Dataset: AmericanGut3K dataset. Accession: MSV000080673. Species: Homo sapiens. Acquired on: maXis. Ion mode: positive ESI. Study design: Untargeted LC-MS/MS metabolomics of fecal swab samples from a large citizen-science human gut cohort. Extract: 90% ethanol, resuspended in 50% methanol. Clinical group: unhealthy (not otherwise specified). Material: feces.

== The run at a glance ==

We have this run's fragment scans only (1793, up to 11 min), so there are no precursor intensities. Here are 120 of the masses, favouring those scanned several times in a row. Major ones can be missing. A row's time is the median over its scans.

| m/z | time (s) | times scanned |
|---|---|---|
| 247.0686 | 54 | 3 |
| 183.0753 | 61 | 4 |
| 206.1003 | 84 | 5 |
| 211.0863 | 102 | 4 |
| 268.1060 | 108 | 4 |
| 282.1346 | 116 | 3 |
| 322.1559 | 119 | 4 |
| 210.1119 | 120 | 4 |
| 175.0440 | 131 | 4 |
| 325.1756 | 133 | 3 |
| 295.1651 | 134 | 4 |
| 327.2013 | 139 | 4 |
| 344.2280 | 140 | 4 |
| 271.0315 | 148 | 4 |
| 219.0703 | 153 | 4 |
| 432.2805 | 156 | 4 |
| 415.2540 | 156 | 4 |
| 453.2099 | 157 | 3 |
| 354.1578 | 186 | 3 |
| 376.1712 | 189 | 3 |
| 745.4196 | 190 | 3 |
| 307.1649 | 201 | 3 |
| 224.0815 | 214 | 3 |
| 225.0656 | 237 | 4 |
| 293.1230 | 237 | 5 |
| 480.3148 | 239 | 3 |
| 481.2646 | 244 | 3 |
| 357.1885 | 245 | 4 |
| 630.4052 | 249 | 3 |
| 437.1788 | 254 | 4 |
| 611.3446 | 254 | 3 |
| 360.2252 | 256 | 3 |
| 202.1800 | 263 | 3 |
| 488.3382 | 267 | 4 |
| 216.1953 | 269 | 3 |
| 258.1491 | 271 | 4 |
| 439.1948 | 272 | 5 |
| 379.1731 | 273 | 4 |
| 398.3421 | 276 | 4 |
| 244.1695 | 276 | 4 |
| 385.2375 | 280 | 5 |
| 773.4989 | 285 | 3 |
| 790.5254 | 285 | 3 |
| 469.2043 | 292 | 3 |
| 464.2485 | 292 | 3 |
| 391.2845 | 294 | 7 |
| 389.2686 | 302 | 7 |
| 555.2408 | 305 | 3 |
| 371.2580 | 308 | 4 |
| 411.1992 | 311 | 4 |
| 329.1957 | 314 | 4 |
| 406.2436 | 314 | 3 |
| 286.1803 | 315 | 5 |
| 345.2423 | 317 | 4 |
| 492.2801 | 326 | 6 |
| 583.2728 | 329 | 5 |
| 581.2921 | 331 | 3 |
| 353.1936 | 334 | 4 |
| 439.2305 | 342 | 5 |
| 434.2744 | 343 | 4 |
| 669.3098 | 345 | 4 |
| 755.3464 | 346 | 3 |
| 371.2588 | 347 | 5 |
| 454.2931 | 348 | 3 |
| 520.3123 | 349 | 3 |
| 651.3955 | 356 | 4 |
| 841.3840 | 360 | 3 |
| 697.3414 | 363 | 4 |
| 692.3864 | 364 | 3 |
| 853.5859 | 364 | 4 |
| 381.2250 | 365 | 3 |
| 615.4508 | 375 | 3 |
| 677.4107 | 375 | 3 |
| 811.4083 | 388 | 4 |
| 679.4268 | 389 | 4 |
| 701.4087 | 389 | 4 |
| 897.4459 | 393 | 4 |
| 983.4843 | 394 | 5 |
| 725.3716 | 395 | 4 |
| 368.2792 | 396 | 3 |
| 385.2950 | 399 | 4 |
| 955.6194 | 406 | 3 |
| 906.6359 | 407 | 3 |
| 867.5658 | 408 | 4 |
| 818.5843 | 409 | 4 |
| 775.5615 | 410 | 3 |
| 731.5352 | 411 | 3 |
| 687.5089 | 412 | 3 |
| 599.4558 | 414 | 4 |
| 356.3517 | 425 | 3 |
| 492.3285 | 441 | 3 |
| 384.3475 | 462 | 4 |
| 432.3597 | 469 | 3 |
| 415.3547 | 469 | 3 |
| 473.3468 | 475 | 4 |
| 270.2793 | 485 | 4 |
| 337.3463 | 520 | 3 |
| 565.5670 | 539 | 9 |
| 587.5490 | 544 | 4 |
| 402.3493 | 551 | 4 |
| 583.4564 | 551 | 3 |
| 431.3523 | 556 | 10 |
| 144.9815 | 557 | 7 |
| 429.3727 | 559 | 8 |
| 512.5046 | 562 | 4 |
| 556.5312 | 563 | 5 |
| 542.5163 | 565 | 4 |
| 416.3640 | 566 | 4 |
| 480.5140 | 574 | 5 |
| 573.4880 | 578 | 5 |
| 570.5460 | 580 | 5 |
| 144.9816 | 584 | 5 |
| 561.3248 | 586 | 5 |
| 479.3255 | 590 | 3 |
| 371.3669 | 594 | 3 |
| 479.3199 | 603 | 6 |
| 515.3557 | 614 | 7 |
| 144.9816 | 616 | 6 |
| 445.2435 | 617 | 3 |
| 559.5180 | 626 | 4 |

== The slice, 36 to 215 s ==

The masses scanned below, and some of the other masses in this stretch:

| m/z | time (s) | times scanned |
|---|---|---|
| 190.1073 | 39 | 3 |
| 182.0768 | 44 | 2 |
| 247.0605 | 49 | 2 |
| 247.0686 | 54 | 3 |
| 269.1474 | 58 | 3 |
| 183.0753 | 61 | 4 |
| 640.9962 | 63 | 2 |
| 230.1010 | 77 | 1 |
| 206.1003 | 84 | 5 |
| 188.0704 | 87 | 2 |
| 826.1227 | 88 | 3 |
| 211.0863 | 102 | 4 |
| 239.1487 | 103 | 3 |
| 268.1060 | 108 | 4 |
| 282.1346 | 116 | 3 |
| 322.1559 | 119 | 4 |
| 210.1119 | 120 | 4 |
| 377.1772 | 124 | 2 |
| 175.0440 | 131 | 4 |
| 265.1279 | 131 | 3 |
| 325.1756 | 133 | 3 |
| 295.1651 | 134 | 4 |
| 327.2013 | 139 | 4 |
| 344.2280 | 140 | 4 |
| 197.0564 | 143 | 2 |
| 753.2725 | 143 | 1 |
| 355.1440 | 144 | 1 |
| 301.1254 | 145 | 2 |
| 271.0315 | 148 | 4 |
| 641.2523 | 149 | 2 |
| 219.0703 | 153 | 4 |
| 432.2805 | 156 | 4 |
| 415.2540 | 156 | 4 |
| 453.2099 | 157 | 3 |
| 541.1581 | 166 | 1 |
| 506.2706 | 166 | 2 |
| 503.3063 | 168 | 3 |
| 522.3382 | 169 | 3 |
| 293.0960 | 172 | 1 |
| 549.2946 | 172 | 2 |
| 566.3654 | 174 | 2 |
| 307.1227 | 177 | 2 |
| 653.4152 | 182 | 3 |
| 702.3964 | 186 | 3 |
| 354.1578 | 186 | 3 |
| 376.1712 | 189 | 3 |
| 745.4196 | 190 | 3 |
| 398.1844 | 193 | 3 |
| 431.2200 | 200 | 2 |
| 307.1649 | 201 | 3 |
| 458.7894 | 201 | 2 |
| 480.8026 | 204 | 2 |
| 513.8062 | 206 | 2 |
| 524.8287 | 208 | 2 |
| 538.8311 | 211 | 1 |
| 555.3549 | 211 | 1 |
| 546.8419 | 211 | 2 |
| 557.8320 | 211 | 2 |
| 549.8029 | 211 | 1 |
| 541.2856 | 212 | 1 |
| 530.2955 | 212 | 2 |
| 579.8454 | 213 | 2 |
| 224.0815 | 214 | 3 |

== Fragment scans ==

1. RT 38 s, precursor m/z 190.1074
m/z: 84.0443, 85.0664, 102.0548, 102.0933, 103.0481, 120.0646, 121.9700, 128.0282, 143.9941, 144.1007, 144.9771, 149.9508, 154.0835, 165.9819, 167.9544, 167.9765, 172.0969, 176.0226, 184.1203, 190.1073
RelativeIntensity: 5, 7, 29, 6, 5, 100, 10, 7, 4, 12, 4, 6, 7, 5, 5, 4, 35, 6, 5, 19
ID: Ion formula C8H16NO4+; adduct and structure open. A better scan would help confirm this.
Fragment ions: 190.1073: precursor; 172.0969: C8H14NO3+; 144.1007: C7H14NO2+; 120.0646: C4H10NO3+; 102.0548: C4H8NO2+; 84.0443: C4H6NO+

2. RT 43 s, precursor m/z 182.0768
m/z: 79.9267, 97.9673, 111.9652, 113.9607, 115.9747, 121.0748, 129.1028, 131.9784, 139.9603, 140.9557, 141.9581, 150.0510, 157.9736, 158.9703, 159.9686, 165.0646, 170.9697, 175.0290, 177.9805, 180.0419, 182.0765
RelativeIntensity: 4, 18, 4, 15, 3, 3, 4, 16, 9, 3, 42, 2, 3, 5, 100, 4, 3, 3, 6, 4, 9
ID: Reads as inorganic or metal-containing ion.

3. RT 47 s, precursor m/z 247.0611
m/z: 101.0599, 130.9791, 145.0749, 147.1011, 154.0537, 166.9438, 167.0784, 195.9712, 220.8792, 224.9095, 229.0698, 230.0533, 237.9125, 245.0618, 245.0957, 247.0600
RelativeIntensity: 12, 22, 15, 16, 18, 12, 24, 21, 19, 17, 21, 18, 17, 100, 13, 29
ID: Small ions: 145.0749 C9H9N2+.

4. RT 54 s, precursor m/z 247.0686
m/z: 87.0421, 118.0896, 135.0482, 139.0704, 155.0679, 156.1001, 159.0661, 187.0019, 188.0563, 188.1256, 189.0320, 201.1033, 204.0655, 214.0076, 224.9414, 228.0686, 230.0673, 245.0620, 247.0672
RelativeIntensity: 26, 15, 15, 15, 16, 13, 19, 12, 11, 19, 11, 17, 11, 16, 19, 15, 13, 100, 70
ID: Tentative composition C10H12N2NaO4+. Another ion of the same compound would help confirm this.

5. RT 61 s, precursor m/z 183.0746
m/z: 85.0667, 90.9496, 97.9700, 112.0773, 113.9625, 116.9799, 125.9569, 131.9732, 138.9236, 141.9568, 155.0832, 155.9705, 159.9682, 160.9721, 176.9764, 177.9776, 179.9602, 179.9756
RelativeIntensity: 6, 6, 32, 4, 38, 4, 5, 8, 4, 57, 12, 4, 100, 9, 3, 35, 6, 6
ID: Reads as inorganic or metal-containing ion.

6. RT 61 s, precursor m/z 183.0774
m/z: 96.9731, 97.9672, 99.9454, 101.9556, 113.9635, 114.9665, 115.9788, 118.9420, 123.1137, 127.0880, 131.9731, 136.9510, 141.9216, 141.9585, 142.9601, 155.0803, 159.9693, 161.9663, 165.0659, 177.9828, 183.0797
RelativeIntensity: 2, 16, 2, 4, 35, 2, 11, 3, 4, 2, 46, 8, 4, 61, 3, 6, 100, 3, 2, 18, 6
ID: Reads as inorganic or metal-containing ion.

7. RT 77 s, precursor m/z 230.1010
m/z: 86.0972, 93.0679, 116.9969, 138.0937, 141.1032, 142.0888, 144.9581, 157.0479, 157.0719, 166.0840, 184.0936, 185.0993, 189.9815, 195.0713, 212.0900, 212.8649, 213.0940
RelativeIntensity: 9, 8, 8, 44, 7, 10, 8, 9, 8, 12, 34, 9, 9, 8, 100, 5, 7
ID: Tentative composition C10H16NO5+. A better scan would help confirm this.

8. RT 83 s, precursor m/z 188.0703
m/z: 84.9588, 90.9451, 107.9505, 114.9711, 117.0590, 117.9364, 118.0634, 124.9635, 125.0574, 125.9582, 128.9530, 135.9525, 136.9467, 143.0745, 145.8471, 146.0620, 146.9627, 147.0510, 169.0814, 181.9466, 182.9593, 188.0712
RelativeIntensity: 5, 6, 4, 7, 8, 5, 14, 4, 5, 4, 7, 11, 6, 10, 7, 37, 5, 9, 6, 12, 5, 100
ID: Tentative composition C11H10NO2+.

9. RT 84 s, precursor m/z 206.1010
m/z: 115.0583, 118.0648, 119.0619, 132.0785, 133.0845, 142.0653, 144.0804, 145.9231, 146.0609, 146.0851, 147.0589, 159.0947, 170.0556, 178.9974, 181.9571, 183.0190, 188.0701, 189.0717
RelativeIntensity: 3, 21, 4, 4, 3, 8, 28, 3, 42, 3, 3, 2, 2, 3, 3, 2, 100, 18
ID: Small ions: 144.0804 C10H10N+, 118.0648 C8H8N+.

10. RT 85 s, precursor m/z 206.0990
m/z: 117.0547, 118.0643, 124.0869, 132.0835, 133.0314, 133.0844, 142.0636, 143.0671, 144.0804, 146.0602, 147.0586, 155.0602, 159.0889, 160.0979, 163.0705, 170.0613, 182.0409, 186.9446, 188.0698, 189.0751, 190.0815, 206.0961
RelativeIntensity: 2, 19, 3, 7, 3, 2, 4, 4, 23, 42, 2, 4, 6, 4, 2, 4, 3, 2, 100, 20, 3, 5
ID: Small ions: 144.0804 C10H10N+, 118.0643 C8H8N+.

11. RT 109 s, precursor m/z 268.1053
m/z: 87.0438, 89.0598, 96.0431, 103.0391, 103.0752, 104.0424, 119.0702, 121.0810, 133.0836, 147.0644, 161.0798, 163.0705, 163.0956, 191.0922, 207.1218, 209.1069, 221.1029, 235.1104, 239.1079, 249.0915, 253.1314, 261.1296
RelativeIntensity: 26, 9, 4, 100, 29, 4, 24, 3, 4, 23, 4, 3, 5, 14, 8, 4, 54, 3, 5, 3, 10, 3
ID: Small ions: 119.0702 C5H11O3+, 103.0752 C5H11O2+, 103.0391 C4H7O3+, 89.0598 C4H9O2+, 87.0438 C4H7O2+.

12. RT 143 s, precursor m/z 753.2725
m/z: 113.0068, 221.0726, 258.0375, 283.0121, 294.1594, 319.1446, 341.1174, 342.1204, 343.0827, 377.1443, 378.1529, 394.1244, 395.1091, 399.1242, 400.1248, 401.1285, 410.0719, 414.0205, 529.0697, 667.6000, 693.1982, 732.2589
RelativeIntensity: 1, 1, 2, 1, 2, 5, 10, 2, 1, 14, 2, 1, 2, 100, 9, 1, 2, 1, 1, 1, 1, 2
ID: Ranked ion formulas (unconfirmed): C34H45N2O17+ 0.11.

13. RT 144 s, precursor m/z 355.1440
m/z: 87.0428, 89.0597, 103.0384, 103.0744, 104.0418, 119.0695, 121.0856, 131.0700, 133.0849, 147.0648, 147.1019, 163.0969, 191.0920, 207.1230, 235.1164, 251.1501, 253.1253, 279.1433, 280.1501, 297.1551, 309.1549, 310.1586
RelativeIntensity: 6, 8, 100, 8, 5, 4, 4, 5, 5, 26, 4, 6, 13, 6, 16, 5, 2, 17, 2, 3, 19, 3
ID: Small ions: 131.0700 C6H11O3+, 103.0384 C4H7O3+, 89.0597 C4H9O2+.

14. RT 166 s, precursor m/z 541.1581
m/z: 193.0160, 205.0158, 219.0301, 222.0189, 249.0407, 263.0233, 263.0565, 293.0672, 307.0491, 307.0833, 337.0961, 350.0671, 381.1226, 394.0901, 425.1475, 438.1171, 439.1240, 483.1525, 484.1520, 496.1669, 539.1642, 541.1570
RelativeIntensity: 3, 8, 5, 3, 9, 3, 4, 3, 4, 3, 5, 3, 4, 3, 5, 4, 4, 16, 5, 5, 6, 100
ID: Ranked ion formulas (unconfirmed): C28H26N2NaO8+ 0.08.

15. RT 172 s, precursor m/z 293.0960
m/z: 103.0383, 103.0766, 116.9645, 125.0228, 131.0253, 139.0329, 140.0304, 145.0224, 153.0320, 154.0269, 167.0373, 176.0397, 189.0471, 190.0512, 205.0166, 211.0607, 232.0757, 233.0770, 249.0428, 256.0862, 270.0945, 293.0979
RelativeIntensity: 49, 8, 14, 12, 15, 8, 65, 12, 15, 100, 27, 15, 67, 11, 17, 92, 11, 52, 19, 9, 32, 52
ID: Small ions: 125.0228 C6H5O3+, 103.0383 C4H7O3+.

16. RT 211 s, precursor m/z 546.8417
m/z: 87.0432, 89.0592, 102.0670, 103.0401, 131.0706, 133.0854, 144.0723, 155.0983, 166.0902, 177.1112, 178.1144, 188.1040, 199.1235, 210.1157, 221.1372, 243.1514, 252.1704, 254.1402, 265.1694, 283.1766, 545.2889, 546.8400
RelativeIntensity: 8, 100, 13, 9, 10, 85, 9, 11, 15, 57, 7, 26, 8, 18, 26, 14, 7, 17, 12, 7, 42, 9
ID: Small ions: 133.0854 C6H13O3+, 131.0706 C6H11O3+, 89.0592 C4H9O2+, 87.0432 C4H7O2+. Commonly read as 133.0854 (polyethylene glycol unit), 89.0592 (polyethylene glycol unit), though other structures fit.

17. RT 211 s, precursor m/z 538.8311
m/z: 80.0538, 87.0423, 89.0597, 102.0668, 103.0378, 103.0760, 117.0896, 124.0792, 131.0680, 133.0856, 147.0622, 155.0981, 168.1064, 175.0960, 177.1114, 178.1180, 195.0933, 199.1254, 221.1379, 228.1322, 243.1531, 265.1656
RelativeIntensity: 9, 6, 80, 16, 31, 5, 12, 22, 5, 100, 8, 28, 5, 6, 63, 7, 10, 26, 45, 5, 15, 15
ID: Small ions: 133.0856 C6H13O3+, 89.0597 C4H9O2+. Commonly read as 133.0856 (polyethylene glycol unit), 89.0597 (polyethylene glycol unit), though other structures fit.

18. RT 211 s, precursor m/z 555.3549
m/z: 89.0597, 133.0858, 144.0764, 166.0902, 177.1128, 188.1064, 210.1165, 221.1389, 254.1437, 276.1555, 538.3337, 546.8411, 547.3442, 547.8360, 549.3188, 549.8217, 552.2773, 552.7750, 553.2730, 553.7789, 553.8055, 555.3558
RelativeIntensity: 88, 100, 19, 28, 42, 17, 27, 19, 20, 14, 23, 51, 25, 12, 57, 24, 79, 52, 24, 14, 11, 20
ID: Tentative composition C30H51O9+. A better scan would help confirm this. Some main peaks are unassigned, so the spectrum may be mixed.

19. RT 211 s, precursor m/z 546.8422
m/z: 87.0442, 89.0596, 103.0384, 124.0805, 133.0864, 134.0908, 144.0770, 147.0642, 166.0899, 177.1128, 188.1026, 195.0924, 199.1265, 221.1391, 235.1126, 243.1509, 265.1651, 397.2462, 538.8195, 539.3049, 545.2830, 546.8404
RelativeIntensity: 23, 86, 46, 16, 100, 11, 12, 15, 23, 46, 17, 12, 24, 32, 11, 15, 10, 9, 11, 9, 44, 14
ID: Small ions: 103.0384 C4H7O3+, 89.0596 C4H9O2+, 87.0442 C4H7O2+. Commonly read as 89.0596 (polyethylene glycol unit), though other structures fit.

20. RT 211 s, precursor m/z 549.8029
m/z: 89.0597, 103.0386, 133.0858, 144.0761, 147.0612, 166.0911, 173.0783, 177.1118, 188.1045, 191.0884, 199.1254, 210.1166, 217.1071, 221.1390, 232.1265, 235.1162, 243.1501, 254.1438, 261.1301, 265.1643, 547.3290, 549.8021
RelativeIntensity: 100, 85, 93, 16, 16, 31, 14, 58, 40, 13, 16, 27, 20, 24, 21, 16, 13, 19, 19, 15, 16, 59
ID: Small ions: 144.0761 C5H10N3O2+, 133.0858 C6H13O3+, 103.0386 C4H7O3+, 89.0597 C4H9O2+. Commonly read as 133.0858 (polyethylene glycol unit), 89.0597 (polyethylene glycol unit), though other structures fit.

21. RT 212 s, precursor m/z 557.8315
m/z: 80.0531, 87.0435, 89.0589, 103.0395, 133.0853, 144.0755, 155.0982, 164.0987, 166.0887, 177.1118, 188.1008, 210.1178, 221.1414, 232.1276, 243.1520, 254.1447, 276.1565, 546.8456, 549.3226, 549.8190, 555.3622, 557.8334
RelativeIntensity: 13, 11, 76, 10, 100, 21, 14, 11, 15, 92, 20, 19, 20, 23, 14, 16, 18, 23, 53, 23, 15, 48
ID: Small ions: 89.0589 C4H9O2+, 87.0435 C4H7O2+. Commonly read as 89.0589 (polyethylene glycol unit), though other structures fit.

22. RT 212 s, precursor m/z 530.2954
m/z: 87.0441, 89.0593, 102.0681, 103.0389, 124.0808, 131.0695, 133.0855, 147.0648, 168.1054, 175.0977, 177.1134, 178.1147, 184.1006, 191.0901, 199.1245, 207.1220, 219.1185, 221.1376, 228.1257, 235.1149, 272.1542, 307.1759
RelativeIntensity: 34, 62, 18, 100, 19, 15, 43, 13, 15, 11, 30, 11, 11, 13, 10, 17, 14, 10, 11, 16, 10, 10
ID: Small ions: 147.0648 C6H11O4+, 133.0855 C6H13O3+, 103.0389 C4H7O3+, 89.0593 C4H9O2+, 87.0441 C4H7O2+. Commonly read as 133.0855 (polyethylene glycol unit), 89.0593 (polyethylene glycol unit), though other structures fit.

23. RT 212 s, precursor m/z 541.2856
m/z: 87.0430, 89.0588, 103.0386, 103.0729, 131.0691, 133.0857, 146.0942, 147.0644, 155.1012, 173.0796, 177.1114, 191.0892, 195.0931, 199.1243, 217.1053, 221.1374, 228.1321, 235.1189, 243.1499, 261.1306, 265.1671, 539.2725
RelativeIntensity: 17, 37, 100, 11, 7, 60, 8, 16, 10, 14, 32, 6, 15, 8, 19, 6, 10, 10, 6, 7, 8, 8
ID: Small ions: 133.0857 C6H13O3+, 103.0386 C4H7O3+, 89.0588 C4H9O2+. Commonly read as 133.0857 (polyethylene glycol unit), 89.0588 (polyethylene glycol unit), though other structures fit.

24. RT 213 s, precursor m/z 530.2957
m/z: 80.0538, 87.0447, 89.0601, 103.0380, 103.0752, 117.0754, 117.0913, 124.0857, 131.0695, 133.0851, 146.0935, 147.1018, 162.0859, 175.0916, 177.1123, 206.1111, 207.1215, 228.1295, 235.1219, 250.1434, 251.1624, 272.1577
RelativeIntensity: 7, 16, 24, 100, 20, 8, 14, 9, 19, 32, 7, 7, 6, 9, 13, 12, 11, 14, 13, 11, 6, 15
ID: Small ions: 147.1018 C7H15O3+, 117.0913 C6H13O2+, 103.0752 C5H11O2+, 103.0380 C4H7O3+, 89.0601 C4H9O2+. Commonly read as 89.0601 (polyethylene glycol unit), though other structures fit.

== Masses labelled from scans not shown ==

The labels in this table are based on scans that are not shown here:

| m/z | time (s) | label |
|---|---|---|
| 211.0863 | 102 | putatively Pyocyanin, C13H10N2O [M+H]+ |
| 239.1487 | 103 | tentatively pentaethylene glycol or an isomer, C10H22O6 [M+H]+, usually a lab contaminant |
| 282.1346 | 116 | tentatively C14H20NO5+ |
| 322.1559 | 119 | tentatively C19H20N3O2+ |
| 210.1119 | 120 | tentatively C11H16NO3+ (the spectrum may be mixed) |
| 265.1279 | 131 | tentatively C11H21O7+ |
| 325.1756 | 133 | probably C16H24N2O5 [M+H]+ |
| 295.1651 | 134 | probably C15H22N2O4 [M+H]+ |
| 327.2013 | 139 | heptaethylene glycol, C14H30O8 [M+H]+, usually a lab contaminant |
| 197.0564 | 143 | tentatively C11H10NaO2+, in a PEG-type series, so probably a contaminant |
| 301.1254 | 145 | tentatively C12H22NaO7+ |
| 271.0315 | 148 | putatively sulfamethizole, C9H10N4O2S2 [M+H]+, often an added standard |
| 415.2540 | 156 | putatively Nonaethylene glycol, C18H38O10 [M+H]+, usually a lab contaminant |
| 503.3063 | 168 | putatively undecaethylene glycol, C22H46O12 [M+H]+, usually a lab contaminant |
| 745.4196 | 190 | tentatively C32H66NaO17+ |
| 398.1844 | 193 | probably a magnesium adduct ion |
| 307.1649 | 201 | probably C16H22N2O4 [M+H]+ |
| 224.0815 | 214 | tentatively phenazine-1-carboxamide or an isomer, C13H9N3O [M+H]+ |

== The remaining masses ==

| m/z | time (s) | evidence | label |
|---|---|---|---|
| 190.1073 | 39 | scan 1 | probably C8H16NO4+ |
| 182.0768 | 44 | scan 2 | probably an inorganic or metal-containing ion |
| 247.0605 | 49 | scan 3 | no label |
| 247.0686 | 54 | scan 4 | tentatively C10H12N2NaO4+ |
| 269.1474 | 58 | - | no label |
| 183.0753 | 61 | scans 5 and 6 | probably an inorganic or metal-containing ion |
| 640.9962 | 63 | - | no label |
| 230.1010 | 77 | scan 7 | tentatively C10H16NO5+ |
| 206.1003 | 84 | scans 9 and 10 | no label |
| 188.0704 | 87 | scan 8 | tentatively C11H10NO2+ |
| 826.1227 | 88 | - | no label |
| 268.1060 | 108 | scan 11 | no label |
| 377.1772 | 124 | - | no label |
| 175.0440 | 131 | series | likely an ethoxylated polymer, in a series 44.026 Da apart in neutral mass |
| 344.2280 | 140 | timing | probably [M+NH4]+ of the molecule that gives 327.2013 (heptaethylene glycol), usually a lab contaminant |
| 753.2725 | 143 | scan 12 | no label |
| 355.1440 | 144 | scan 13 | no label |
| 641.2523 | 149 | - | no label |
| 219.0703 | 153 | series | likely an ethoxylated polymer, in a series 44.026 Da apart in neutral mass |
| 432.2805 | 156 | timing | probably [M+NH4]+ of the molecule that gives 415.2540 (putatively Nonaethylene glycol), usually a lab contaminant |
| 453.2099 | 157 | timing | probably [M+K]+ of the molecule that gives 415.2540 (putatively Nonaethylene glycol), usually a lab contaminant |
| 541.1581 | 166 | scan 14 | no label |
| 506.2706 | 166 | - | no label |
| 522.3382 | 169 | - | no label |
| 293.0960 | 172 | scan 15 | no label |
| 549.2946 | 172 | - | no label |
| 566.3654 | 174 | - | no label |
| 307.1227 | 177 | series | likely an ethoxylated polymer, in a series 44.026 Da apart in neutral mass |
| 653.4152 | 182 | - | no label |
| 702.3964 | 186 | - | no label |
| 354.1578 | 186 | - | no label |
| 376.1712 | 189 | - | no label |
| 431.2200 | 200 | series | likely an ethoxylated polymer, in a series 44.026 Da apart in neutral mass |
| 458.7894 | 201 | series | likely an ethoxylated polymer, in a series 44.026 Da apart in neutral mass |
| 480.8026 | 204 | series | likely an ethoxylated polymer, in a series 44.026 Da apart in neutral mass |
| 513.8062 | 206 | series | likely an ethoxylated polymer, in a series 44.026 Da apart in neutral mass |
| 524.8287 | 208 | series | likely an ethoxylated polymer, in a series 44.026 Da apart in neutral mass |
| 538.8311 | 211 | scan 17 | no label |
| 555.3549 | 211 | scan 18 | tentatively C30H51O9+ (the spectrum may be mixed) |
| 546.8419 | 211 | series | likely an ethoxylated polymer, in a series 44.026 Da apart in neutral mass |
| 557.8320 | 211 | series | likely an ethoxylated polymer, in a series 44.026 Da apart in neutral mass |
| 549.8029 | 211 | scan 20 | no label |
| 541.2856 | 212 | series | likely an ethoxylated polymer, in a series 44.026 Da apart in neutral mass |
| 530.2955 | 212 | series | likely an ethoxylated polymer, in a series 44.026 Da apart in neutral mass |
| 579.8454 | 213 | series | likely an ethoxylated polymer, in a series 44.026 Da apart in neutral mass |

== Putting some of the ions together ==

- At 139 s, 2 masses probably come from one molecule, heptaethylene glycol (C14H30O8), usually a lab contaminant: 327.2013 [M+H]+ and 344.2280 [M+NH4]+.
- At 156 s, 3 masses probably come from one molecule, putatively Nonaethylene glycol (C18H38O10), usually a lab contaminant: 415.2540 [M+H]+, 432.2805 [M+NH4]+ and 453.2099 [M+K]+.